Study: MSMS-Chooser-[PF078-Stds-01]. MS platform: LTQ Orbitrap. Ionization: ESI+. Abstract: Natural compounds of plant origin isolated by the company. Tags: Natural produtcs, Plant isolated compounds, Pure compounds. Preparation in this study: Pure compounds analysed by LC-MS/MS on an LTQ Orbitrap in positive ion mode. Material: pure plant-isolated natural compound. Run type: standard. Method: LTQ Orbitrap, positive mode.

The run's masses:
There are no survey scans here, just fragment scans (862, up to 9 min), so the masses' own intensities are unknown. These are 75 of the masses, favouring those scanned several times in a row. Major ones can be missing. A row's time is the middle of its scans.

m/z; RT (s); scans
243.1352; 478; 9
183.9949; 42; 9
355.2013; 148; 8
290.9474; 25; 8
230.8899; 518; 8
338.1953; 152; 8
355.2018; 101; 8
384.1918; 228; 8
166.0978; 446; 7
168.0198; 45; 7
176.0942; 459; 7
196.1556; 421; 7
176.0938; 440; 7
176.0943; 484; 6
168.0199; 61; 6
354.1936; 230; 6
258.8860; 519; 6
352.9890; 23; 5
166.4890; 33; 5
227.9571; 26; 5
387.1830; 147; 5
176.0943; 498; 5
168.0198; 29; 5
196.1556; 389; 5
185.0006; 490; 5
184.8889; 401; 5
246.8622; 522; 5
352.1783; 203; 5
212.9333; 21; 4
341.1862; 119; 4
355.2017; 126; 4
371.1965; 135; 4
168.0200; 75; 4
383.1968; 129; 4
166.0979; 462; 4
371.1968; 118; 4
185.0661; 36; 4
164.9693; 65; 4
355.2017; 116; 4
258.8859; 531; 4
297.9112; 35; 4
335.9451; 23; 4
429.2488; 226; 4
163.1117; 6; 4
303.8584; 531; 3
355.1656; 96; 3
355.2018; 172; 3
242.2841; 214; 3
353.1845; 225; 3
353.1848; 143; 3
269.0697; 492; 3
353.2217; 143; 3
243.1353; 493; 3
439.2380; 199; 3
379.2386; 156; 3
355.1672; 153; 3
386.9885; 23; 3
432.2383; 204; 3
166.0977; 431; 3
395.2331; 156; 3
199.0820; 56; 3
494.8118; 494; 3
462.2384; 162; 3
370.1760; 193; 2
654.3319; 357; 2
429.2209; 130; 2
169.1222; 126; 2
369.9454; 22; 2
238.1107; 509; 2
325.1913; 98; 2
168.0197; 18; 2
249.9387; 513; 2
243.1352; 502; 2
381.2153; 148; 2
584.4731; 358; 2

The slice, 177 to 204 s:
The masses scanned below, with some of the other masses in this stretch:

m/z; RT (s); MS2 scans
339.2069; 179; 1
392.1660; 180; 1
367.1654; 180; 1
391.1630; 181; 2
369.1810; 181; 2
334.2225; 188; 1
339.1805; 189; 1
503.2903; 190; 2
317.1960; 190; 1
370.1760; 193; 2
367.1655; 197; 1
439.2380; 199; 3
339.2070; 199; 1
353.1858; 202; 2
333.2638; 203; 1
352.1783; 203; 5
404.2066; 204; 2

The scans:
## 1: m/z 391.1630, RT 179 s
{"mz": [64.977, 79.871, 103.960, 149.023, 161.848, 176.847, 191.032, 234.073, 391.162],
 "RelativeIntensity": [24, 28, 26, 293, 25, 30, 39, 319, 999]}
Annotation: Composition C21H24N2NaO4+; not identified further. (p = 0.96).
Fragment ions: 149.023 = C8H5O3+ | 191.032 = C8H8NaO4+ | 234.073 = C10H13NNaO4+ | 391.162 = C21H24N2NaO4+ (precursor)

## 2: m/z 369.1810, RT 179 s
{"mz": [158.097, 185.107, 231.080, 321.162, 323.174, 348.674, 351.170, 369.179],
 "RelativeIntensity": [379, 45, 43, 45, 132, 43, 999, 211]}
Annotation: Likely formula C21H24N2O4 ([M+H]+, ion C21H25N2O4+). (p = 0.96).
Fragment ions: 158.097 = C11H12N+ | 185.107 = C12H13N2+ | 323.174 = C20H23N2O2+ | 351.170 = C21H23N2O3+ | 369.179 = C21H25N2O4+ (precursor)

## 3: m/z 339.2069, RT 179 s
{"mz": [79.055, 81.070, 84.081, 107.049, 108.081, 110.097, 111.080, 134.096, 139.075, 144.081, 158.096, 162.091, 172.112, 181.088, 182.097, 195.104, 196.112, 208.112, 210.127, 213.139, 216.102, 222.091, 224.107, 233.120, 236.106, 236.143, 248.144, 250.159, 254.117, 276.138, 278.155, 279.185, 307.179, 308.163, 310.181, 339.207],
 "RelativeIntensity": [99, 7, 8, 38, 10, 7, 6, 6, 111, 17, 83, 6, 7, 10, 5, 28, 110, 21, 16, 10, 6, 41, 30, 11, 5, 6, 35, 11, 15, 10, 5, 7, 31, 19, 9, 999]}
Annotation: Likely formula C21H26N2O2 ([M+H]+, ion C21H27N2O2+). (p = 0.98).
Fragment ions: 79.055 = C6H7+ | 81.070 = C6H9+ | 84.081 = C5H10N+ | 107.049 = C7H7O+ | 108.081 = C7H10N+ | 110.097 = C7H12N+ | 111.080 = C7H11O+ | 134.096 = C9H12N+ | 139.075 = C8H11O2+ | 144.081 = C10H10N+ | 158.096 = C11H12N+ | 162.091 = C10H12NO+ | 172.112 = C12H14N+ | 182.097 = C13H12N+ | 195.104 = C14H13N+• | 196.112 = C14H14N+ | 208.112 = C15H14N+ | 210.127 = C15H16N+ | 213.139 = C14H17N2+ | 216.102 = C13H14NO2+ | 222.091 = C15H12NO+ | 224.107 = C15H14NO+ | 236.106 = C16H14NO+ | 236.143 = C17H18N+ | 248.144 = C18H18N+ | 250.159 = C18H20N+ | 254.117 = C16H16NO2+ | 276.138 = C19H18NO+ | 278.155 = C19H20NO+ | 279.185 = C19H23N2+ | 307.179 = C20H23N2O+ | 308.163 = C20H22NO2+ | 310.181 = C20H24NO2+ | 339.207 = C21H27N2O2+ (precursor)
Ranked candidates for C21H26N2O2 [M+H]+: Talcarpine, CC1OCC2C(CC3c4c(c5ccccc5n4C)CC2N3C)C1C=O (0.05) | CC=C1CN(C)C2Cc3c([nH]c4ccccc34)CCC1C2C(=O)OC (in silico) (0.05) | other (0.90)

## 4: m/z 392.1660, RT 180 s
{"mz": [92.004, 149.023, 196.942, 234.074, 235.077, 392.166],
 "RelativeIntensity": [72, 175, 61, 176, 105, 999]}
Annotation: Composition C21H24N2NaO4+; not identified further. The selected precursor is its M+1 isotope peak. (p = 0.94)

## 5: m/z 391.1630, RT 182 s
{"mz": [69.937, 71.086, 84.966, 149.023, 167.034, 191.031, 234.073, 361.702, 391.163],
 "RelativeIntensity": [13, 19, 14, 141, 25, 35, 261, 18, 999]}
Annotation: Elutes with scan 2, and the two masses fit one molecule, C21H24N2O4, as [M+H]+ there and [M+Na]+ here. So this ion is probably C21H24N2NaO4+.
Fragment ions: 71.086 = C5H11+ | 149.023 = C8H5O3+ | 167.034 = C8H7O4+ | 191.031 = C8H8NaO4+ | 234.073 = C10H13NNaO4+ | 391.163 = C21H24N2NaO4+ (precursor)

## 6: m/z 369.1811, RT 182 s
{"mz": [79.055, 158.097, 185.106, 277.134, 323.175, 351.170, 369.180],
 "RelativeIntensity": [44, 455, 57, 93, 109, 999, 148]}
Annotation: Likely formula C21H24N2O4 ([M+H]+, ion C21H25N2O4+). (p = 0.96).
Fragment ions: 79.055 = C6H7+ | 158.097 = C11H12N+ | 185.106 = C12H13N2+ | 277.134 = C18H17N2O+ | 323.175 = C20H23N2O2+ | 351.170 = C21H23N2O3+ | 369.180 = C21H25N2O4+ (precursor)

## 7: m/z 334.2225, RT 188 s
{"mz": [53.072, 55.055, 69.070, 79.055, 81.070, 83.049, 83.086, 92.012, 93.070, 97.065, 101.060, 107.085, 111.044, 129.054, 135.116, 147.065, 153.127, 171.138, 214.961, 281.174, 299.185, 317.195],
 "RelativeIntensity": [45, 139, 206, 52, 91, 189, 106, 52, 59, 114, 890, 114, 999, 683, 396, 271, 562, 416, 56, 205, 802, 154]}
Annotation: Likely formula C16H28O6 ([M+NH4]+, ion C16H32NO6+). (p = 0.98).
Fragment ions: 55.055 = C4H7+ | 69.070 = C5H9+ | 79.055 = C6H7+ | 81.070 = C6H9+ | 83.049 = C5H7O+ | 83.086 = C6H11+ | 93.070 = C7H9+ | 97.065 = C6H9O+ | 101.060 = C5H9O2+ | 107.085 = C8H11+ | 111.044 = C6H7O2+ | 129.054 = C6H9O3+ | 135.116 = C10H15+ | 147.065 = C6H11O4+ | 153.127 = C10H17O+ | 171.138 = C10H19O2+ | 281.174 = C16H25O4+ | 299.185 = C16H27O5+ | 317.195 = C16H29O6+
Ranked candidates for C16H28O6 [M+NH4]+: O=C(O)CCCCCCCCCOC(=O)CCCCC(=O)O (in silico) (0.17) | other (0.83)

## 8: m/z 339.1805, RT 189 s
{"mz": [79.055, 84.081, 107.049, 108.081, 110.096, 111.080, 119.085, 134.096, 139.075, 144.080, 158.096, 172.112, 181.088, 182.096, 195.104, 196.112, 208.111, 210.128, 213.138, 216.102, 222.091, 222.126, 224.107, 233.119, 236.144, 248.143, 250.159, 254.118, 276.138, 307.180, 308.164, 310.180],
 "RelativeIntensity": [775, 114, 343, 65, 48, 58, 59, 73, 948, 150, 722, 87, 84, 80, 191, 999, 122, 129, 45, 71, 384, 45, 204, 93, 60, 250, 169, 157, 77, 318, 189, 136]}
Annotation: Appears at about the same time as scan 7, and the two masses fit one molecule, C16H28O6, as [M+NH4]+ there and [M+Na]+ here. From this scan alone: Small ions: 172.112 C12H14N+, 158.096 C11H12N+, 144.080 C10H10N+, 134.096 C9H12N+, 119.085 C9H11+, 108.081 C7H10N+, 84.081 C5H10N+, 79.055 C6H7+.

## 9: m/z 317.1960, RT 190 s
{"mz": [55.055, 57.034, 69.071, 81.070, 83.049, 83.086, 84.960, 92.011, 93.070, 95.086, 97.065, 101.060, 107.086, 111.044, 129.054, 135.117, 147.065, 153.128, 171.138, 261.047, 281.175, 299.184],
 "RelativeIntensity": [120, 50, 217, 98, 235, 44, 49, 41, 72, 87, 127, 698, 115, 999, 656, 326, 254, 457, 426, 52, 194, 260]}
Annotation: Appears at about the same time as scan 7, and together they fit one molecule, C16H28O6, as [M+NH4]+ there and [M+H]+ here. The ion is then C16H29O6+.
Fragment ions: 55.055 = C4H7+ | 57.034 = C3H5O+ | 69.071 = C5H9+ | 81.070 = C6H9+ | 83.049 = C5H7O+ | 83.086 = C6H11+ | 93.070 = C7H9+ | 95.086 = C7H11+ | 97.065 = C6H9O+ | 101.060 = C5H9O2+ | 107.086 = C8H11+ | 111.044 = C6H7O2+ | 129.054 = C6H9O3+ | 135.117 = C10H15+ | 147.065 = C6H11O4+ | 153.128 = C10H17O+ | 171.138 = C10H19O2+ | 281.175 = C16H25O4+ | 299.184 = C16H27O5+

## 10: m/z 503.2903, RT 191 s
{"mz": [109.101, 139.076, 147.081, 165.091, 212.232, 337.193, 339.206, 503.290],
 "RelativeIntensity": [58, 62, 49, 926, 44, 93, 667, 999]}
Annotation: Formula candidates: C31H39N2O4+, score 0.19; C22H49O8P2+, score 0.16. Small ions: 109.101 C8H13+.

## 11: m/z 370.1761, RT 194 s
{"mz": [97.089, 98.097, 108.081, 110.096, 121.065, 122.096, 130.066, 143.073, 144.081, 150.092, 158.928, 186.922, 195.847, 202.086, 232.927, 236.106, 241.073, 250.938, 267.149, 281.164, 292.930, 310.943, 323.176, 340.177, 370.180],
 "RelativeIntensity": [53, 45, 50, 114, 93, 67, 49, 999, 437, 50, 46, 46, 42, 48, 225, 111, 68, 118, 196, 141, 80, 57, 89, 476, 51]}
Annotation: Likely formula C20H23N3O4 ([M+H]+, ion C20H24N3O4+). (p = 0.72).
Fragment ions: 98.097 = C6H12N+ | 108.081 = C7H10N+ | 110.096 = C7H12N+ | 121.065 = C8H9O+ | 122.096 = C8H12N+ | 130.066 = C9H8N+ | 143.073 = C10H9N+• | 144.081 = C10H10N+ | 150.092 = C9H12NO+ | 202.086 = C12H12NO2+ | 236.106 = C16H14NO+ | 267.149 = C17H19N2O+ | 281.164 = C18H21N2O+ | 370.180 = C20H24N3O4+ (precursor)

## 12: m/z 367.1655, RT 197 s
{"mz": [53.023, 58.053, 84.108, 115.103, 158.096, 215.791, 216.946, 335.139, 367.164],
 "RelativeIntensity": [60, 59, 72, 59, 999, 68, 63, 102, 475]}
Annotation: Likely formula C21H22N2O4 ([M+H]+, ion C21H23N2O4+). (p = 0.77).
Fragment ions: 158.096 = C11H12N+ | 335.139 = C20H19N2O3+ | 367.164 = C21H23N2O4+ (precursor)

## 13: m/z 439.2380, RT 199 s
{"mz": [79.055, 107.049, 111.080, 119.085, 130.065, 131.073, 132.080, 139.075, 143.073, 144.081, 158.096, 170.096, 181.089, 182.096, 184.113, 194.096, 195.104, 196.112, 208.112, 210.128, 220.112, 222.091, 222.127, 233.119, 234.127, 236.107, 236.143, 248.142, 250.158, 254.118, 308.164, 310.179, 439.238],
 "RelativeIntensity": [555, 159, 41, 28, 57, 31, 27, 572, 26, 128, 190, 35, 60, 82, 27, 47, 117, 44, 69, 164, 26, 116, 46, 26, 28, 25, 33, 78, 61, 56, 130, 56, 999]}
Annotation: Tentative composition C29H31N2O2+. (p = 0.82).
Fragment ions: 79.055 = C6H7+ | 107.049 = C7H7O+ | 111.080 = C7H11O+ | 119.085 = C9H11+ | 130.065 = C9H8N+ | 132.080 = C9H10N+ | 139.075 = C8H11O2+ | 144.081 = C10H10N+ | 158.096 = C11H12N+ | 170.096 = C12H12N+ | 181.089 = C13H11N+• | 182.096 = C13H12N+ | 184.113 = C13H14N+ | 194.096 = C14H12N+ | 195.104 = C14H13N+• | 196.112 = C14H14N+ | 208.112 = C15H14N+ | 210.128 = C15H16N+ | 220.112 = C16H14N+ | 222.091 = C15H12NO+ | 222.127 = C16H16N+ | 234.127 = C17H16N+ | 236.107 = C16H14NO+ | 236.143 = C17H18N+ | 248.142 = C18H18N+ | 250.158 = C18H20N+ | 254.118 = C16H16NO2+ | 308.164 = C20H22NO2+ | 310.179 = C20H24NO2+ | 439.238 = C29H31N2O2+ (precursor)

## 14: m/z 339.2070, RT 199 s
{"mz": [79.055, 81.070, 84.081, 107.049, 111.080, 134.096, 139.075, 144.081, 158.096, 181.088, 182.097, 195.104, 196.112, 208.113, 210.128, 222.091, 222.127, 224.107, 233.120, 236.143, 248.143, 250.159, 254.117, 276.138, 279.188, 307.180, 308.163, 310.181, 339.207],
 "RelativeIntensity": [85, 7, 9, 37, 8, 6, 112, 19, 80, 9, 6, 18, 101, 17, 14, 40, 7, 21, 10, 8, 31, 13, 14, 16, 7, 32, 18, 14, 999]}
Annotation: Likely formula C21H26N2O2 ([M+H]+, ion C21H27N2O2+). (p = 0.98).
Fragment ions: 79.055 = C6H7+ | 81.070 = C6H9+ | 84.081 = C5H10N+ | 107.049 = C7H7O+ | 111.080 = C7H11O+ | 134.096 = C9H12N+ | 139.075 = C8H11O2+ | 144.081 = C10H10N+ | 158.096 = C11H12N+ | 182.097 = C13H12N+ | 195.104 = C14H13N+• | 196.112 = C14H14N+ | 208.113 = C15H14N+ | 210.128 = C15H16N+ | 222.091 = C15H12NO+ | 222.127 = C16H16N+ | 224.107 = C15H14NO+ | 236.143 = C17H18N+ | 248.143 = C18H18N+ | 250.159 = C18H20N+ | 254.117 = C16H16NO2+ | 276.138 = C19H18NO+ | 307.180 = C20H23N2O+ | 308.163 = C20H22NO2+ | 310.181 = C20H24NO2+ | 339.207 = C21H27N2O2+ (precursor)
Ranked candidates for C21H26N2O2 [M+H]+: Talcarpine, CC1OCC2C(CC3c4c(c5ccccc5n4C)CC2N3C)C1C=O (0.05) | CC=C1CN(C)C2Cc3c([nH]c4ccccc34)CCC1C2C(=O)OC (in silico) (0.05) | other (0.90)

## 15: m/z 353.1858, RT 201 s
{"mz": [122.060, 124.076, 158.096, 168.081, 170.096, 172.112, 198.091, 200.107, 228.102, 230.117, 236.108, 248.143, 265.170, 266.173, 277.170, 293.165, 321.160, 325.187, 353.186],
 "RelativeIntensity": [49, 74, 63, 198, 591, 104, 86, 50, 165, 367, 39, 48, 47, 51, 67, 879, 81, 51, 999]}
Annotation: Likely formula C21H24N2O3 ([M+H]+, ion C21H25N2O3+). (p = 0.89).
Fragment ions: 122.060 = C7H8NO+ | 124.076 = C7H10NO+ | 158.096 = C11H12N+ | 168.081 = C12H10N+ | 170.096 = C12H12N+ | 172.112 = C12H14N+ | 198.091 = C13H12NO+ | 200.107 = C13H14NO+ | 228.102 = C14H14NO2+ | 230.117 = C14H16NO2+ | 236.108 = C16H14NO+ | 248.143 = C18H18N+ | 265.170 = C18H21N2+ | 277.170 = C19H21N2+ | 293.165 = C19H21N2O+ | 321.160 = C20H21N2O2+ | 353.186 = C21H25N2O3+ (precursor)

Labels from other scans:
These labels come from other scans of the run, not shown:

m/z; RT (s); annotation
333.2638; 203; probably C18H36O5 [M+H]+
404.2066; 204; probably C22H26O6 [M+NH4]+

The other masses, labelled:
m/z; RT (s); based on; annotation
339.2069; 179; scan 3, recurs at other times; probably C21H26N2O2 [M+H]+ (perhaps background, or a peak's tail)
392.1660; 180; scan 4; perhaps an isotope peak of C21H24N2NaO4+
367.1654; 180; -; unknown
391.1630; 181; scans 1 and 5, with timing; probably [M+Na]+ of the molecule that gives 369.1810 (C21H24N2O4)
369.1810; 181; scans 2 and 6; probably C21H24N2O4 [M+H]+
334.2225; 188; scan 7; probably C16H28O6 [M+NH4]+
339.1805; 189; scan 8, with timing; probably [M+Na]+ of the molecule that gives 334.2225 (C16H28O6)
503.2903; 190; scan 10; unknown
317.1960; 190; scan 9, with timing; probably [M+H]+ of the molecule that gives 334.2225 (C16H28O6)
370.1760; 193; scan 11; probably C20H23N3O4 [M+H]+
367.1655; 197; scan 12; probably C21H22N2O4 [M+H]+
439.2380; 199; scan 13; tentatively C29H31N2O2+
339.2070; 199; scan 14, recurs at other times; probably C21H26N2O2 [M+H]+ (perhaps background, or a peak's tail)
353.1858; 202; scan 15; probably C21H24N2O3 [M+H]+
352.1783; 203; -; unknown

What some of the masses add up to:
- At 181 s, 2 masses probably come from one molecule, C21H24N2O4: 369.1810 [M+H]+ and 391.1630 [M+Na]+.
- At 188 s, 3 masses probably come from one molecule, C16H28O6: 334.2225 [M+NH4]+, 317.1960 [M+H]+ and 339.1805 [M+Na]+.